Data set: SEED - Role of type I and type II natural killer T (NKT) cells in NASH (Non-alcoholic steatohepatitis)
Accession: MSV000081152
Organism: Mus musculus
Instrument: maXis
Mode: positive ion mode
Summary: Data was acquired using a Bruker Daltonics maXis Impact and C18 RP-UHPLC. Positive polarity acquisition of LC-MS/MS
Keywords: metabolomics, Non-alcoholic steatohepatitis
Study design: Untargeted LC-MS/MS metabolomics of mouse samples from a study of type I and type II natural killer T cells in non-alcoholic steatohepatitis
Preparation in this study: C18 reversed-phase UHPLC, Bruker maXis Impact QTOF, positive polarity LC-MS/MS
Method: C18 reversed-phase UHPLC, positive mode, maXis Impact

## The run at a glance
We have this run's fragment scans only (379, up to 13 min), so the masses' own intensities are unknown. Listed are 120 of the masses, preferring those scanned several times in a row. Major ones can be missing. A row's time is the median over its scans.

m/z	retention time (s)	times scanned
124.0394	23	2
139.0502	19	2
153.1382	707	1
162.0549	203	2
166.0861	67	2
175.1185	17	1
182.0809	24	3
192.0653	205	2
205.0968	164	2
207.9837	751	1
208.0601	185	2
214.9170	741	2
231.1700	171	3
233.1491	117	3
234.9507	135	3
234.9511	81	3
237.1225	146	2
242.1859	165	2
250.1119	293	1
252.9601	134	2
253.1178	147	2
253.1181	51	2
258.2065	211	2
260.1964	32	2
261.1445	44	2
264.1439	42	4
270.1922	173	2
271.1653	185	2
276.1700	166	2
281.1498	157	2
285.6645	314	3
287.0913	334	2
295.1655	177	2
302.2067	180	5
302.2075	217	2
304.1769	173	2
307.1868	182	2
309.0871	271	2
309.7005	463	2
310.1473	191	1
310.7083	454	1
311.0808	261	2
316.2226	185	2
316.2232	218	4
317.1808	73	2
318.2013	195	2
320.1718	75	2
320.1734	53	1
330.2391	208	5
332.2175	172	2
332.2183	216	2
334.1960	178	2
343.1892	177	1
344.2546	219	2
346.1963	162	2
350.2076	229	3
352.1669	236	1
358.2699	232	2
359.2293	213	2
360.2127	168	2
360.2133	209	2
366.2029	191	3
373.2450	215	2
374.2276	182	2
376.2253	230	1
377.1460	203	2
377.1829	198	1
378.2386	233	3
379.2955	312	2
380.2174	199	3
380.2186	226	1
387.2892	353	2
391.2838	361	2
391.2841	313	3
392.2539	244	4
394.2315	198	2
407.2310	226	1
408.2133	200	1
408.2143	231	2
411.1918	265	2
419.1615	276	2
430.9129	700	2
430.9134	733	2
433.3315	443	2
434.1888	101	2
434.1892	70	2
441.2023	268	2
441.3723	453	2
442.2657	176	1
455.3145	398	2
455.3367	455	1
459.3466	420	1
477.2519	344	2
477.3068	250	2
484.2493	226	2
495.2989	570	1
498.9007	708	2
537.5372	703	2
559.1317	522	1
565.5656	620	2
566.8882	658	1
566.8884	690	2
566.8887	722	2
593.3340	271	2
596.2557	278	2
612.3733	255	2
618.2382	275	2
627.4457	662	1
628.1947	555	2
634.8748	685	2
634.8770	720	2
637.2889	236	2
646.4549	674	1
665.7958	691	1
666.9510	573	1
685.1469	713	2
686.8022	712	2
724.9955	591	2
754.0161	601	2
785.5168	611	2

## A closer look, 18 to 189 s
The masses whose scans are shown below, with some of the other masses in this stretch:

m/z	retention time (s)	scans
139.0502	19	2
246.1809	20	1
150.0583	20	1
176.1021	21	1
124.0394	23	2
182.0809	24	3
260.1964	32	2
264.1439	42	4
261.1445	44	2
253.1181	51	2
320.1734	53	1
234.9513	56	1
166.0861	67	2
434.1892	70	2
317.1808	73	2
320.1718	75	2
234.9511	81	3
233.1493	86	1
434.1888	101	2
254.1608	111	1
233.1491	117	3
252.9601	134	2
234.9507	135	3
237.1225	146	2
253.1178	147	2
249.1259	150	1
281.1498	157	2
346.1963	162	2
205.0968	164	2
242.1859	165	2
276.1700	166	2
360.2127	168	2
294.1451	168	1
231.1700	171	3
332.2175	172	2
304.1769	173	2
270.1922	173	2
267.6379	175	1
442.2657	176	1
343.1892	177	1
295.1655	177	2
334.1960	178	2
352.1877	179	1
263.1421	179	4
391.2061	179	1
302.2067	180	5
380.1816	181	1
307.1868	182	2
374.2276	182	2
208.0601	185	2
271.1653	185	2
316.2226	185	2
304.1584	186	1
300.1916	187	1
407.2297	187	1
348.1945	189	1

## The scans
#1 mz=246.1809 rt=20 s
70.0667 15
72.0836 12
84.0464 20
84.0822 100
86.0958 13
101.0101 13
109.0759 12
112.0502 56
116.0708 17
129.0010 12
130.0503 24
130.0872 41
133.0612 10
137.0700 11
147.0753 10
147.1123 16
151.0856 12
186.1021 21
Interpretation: Fragments with one fitting formula: 147.1123 C6H15N2O2+, 130.0503 C5H8NO3+, 116.0708 C5H10NO2+, 86.0958 C5H12N+. No formula scored well. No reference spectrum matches.

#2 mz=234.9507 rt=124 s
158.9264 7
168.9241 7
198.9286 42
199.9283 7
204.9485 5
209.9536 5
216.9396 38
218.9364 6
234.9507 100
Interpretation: Reads as inorganic or metal-containing ion. Estimated probability 0.80.

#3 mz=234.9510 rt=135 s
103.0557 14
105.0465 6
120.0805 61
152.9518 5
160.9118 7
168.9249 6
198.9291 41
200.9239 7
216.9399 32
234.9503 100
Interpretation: Reads as inorganic or metal-containing ion. Estimated probability 0.80.

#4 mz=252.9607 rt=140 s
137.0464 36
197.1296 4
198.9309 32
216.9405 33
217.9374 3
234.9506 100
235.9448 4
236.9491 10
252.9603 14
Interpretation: Reads as inorganic or metal-containing ion. Estimated probability 0.80.

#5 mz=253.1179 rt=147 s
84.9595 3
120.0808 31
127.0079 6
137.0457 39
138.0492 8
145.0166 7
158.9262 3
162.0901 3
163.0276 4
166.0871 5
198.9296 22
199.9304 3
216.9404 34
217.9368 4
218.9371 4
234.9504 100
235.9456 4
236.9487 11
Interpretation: Ion formula probably C12H17N2O4+. Some main peaks are unassigned, so the spectrum may be mixed.

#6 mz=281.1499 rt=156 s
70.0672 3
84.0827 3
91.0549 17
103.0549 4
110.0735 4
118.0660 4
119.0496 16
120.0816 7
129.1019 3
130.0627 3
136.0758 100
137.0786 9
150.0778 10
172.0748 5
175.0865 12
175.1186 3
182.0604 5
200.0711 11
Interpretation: Fragments: 136.0758 C8H10NO+, 119.0496 C8H7O+, 91.0549 C7H7+. Tentatively Tyrosyl-Valine, CC(C)C(NC(=O)C(N)Cc1ccc(O)cc1)C(=O)O or a related isomer (C14H20N2O4, [M+H]+). Estimated probability 0.52. Class: Carboxylic acids and derivatives.

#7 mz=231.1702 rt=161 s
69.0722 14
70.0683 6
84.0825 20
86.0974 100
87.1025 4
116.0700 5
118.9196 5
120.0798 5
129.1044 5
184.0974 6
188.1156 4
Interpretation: The ion is C11H23N2O3+. A better scan would help confirm this.

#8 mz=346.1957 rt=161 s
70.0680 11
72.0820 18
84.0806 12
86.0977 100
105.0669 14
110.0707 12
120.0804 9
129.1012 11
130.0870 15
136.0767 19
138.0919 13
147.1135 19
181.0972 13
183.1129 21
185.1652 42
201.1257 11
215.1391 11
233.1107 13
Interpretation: Fragments with one fitting formula: 110.0707 C5H8N3+, 84.0806 C5H10N+. No formula scored well. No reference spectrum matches.

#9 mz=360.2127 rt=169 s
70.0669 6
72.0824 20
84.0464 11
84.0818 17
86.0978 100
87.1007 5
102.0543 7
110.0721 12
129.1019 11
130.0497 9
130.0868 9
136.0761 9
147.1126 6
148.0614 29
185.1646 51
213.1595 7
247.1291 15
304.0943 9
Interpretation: The ion is C16H30N3O6+. A better scan would help confirm this.

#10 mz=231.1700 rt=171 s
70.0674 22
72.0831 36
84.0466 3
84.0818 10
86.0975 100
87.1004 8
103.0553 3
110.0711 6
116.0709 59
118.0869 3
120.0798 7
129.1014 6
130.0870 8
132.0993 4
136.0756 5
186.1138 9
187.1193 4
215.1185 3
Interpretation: The ion is C11H23N2O3+. A better scan would help confirm this.

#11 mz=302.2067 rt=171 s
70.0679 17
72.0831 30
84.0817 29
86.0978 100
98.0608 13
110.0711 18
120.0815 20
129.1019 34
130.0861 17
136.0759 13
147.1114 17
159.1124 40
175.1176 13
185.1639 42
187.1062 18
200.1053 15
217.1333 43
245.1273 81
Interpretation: Ion formula probably C14H28N3O4+.

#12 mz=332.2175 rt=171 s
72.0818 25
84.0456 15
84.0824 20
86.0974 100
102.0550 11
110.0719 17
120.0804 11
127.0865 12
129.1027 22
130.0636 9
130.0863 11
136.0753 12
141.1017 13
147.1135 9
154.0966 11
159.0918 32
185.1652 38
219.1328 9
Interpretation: Ion C15H30N3O5+, likely [M+H]+ of C15H29N3O5; structure open. Estimated probability 0.95.

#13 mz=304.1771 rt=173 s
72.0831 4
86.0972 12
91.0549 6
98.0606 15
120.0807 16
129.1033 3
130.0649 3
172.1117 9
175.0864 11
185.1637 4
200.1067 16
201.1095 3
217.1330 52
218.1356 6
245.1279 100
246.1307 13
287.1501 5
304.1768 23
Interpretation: [M+H]+ of C15H21N5O2; probably N=C(N)NCCCC1NC(=O)C(Cc2ccccc2)NC1=O or a near isomer. Estimated probability 0.75. Class: Carboxylic acids and derivatives.

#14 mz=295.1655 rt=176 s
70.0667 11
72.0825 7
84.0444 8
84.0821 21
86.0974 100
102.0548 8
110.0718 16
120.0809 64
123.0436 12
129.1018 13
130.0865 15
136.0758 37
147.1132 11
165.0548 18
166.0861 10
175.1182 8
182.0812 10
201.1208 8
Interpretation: The ion is C15H23N2O4+. Estimated probability 1.00. Class: Carboxylic acids and derivatives.

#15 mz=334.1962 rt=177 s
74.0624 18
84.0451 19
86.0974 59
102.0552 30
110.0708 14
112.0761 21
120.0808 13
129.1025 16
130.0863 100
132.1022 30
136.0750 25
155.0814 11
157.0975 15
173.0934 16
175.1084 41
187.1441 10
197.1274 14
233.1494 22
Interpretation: Ion formula probably C14H28N3O6+. This ion alone may not settle the call. Estimated probability 0.63.

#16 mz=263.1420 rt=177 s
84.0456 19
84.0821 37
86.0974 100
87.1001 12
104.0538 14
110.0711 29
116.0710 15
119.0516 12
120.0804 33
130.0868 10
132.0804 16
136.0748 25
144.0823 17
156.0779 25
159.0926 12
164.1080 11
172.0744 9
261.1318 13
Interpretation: Fragment formulas: 136.0748 C8H10NO+, 132.0804 C9H10N+, 130.0868 C6H12NO2+, 119.0516 C5H11OS+, 116.0710 C5H10NO2+. Ion C11H23N2O3S+, likely [M+H]+ of C11H22N2O3S; structure open.

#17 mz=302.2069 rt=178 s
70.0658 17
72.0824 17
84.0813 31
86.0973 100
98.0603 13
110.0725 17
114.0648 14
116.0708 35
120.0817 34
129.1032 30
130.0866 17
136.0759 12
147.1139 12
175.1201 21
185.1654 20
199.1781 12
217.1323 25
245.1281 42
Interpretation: Ion C14H28N3O4+, likely [M+H]+ of C14H27N3O4; structure open. A better scan would help confirm this. Estimated probability 0.92.
Ranked candidates for C14H27N3O4 [M+H]+: Ala-Leu-Val, CC(C)CC(NC(=O)C(C)N)C(=O)NC(C(=O)O)C(C)C (11%); Ala-Ile-Val, CCC(C)C(NC(=O)C(C)N)C(=O)NC(C(=O)O)C(C)C (10%); Leu-Ala-Val, CC(C)CC(N)C(=O)NC(C)C(=O)NC(C(=O)O)C(C)C (3%); not listed (76%)

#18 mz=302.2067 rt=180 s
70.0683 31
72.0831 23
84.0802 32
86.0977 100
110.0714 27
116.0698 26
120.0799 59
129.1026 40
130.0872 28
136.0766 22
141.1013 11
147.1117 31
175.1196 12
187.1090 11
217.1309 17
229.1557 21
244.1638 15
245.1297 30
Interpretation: The ion is C14H28N3O4+. A better scan would help confirm this.

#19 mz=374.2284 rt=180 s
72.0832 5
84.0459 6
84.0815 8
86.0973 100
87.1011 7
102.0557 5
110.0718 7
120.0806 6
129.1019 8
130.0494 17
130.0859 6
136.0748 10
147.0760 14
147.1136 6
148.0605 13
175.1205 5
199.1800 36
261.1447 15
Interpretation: Tentatively Leu-Ile-Glu, CCC(C)C(NC(=O)C(N)CC(C)C)C(=O)NC(CCC(=O)O)C(=O)O or a related isomer (C17H31N3O6, [M+H]+). Estimated probability 0.51.

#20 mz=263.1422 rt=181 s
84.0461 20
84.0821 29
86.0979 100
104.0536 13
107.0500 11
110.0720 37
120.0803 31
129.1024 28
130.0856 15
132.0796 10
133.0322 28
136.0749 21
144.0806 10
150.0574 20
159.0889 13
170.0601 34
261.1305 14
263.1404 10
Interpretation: Ion C11H23N2O3S+, likely [M+H]+ of C11H22N2O3S; structure open. Estimated probability 0.89. Class: Carboxylic acids and derivatives. A better scan would help confirm this.

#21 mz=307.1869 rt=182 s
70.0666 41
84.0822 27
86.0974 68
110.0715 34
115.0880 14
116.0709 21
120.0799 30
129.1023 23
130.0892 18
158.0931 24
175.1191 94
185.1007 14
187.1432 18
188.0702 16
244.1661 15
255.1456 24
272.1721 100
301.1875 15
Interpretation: Fragments with one fitting formula: 129.1023 C6H13N2O+, 116.0709 C5H10NO2+. No formula scored well. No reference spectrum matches.

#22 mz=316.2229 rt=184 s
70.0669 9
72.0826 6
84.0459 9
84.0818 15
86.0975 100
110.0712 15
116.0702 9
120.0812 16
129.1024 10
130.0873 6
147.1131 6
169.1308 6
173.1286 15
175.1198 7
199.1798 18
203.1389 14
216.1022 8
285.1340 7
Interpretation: The ion is C15H30N3O4+. A better scan would help confirm this.

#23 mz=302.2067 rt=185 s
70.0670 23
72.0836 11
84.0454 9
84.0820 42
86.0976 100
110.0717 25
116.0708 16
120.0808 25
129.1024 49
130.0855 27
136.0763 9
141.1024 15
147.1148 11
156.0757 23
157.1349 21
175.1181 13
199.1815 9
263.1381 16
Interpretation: The ion is C14H28N3O4+. A better scan would help confirm this.

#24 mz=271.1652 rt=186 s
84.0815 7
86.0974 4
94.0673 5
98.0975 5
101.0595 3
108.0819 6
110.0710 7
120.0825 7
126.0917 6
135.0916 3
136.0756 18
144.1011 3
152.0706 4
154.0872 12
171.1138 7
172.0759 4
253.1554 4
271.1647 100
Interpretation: Losses from the precursor: H2O to 253.1554. Ion formula probably C13H23N2O4+. A better scan would help confirm this.

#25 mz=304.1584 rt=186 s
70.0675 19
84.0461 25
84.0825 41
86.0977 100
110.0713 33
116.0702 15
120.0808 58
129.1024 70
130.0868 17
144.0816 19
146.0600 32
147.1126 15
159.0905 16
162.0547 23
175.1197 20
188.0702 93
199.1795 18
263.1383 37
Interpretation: Fragments with one fitting formula: 147.1126 C6H15N2O2+, 116.0702 C5H10NO2+, 110.0713 C5H8N3+. Often a marker: 110.0713 (histidine immonium); isomers are possible. No formula scored well. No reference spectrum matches.

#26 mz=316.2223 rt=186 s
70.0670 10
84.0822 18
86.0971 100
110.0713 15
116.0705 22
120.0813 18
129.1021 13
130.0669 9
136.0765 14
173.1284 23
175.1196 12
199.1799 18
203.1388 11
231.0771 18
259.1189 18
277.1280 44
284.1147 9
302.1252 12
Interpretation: Ion C15H30N3O4+, likely [M+H]+ of C15H29N3O4; structure open. A better scan would help confirm this. Estimated probability 0.91.

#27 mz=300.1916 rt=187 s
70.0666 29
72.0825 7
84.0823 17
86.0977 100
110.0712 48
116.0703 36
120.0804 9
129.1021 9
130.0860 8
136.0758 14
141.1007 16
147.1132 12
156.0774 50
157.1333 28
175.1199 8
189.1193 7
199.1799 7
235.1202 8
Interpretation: Ion C14H26N3O4+, likely [M+H]+ of C14H25N3O4; structure open. Estimated probability 0.97.

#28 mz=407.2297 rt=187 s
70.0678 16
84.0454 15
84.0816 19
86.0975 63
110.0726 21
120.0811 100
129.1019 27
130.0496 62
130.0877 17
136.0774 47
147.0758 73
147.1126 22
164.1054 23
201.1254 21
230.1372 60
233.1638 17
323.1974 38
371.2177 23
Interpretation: Peaks explained: 147.0758 C5H11N2O3+, 130.0496 C5H8NO3+. Tentatively Phe-Leu-Gln, CC(C)CC(NC(=O)C(N)Cc1ccccc1)C(=O)NC(CCC(N)=O)C(=O)O or a related isomer (C20H30N4O5, [M+H]+). Estimated probability 0.52. Class: Polypeptides.
Ranked candidates for C20H30N4O5 [M+H]+: Phe-Leu-Gln, CC(C)CC(NC(=O)C(N)Cc1ccccc1)C(=O)NC(CCC(N)=O)C(=O)O (10%); not listed (90%)

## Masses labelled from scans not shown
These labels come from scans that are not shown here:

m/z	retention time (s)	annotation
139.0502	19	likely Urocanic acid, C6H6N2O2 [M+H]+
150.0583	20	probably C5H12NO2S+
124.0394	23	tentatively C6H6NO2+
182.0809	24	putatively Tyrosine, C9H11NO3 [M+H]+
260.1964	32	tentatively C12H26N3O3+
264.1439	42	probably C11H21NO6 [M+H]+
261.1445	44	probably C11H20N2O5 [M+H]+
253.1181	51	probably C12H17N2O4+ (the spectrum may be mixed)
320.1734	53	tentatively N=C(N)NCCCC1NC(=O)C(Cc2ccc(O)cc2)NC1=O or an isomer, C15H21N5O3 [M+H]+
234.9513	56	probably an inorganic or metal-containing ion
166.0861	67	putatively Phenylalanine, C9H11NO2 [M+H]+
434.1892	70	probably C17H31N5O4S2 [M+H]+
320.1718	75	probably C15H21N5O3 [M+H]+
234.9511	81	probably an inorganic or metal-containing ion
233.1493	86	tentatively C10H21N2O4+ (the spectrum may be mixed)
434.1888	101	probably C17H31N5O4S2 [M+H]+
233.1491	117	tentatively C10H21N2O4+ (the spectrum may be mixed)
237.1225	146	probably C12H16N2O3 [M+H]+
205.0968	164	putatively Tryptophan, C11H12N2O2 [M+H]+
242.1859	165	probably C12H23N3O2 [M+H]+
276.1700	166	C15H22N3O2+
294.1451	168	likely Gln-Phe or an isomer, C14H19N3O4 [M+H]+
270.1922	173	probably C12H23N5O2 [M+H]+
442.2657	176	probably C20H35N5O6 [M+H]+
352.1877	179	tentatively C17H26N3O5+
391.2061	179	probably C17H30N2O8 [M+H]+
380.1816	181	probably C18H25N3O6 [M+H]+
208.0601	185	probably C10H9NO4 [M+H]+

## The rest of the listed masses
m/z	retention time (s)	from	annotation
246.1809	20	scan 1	unlabelled
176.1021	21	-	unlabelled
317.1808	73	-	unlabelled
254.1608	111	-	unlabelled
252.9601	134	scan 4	probably an inorganic or metal-containing ion
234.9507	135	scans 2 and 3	probably an inorganic or metal-containing ion
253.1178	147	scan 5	tentatively C12H17N2O4+ (the spectrum may be mixed)
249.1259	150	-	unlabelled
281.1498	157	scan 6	tentatively Tyrosyl-Valine or an isomer, C14H20N2O4 [M+H]+
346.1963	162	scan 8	unlabelled
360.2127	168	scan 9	probably C16H30N3O6+
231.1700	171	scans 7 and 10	probably C11H23N2O3+
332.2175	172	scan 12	probably C15H29N3O5 [M+H]+
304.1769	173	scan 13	likely N=C(N)NCCCC1NC(=O)C(Cc2ccccc2)NC1=O or an isomer, C15H21N5O2 [M+H]+
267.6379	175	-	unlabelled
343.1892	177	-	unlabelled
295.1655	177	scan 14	C15H23N2O4+
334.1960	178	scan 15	tentatively C14H28N3O6+
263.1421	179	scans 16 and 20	probably C11H22N2O3S [M+H]+
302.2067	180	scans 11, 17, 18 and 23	probably C14H27N3O4 [M+H]+
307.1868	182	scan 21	unlabelled
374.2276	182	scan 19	tentatively Leu-Ile-Glu or an isomer, C17H31N3O6 [M+H]+
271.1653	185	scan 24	tentatively C13H23N2O4+
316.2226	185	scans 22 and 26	probably C15H29N3O4 [M+H]+
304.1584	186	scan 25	unlabelled
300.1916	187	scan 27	probably C14H25N3O4 [M+H]+
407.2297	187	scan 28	tentatively Phe-Leu-Gln or an isomer, C20H30N4O5 [M+H]+
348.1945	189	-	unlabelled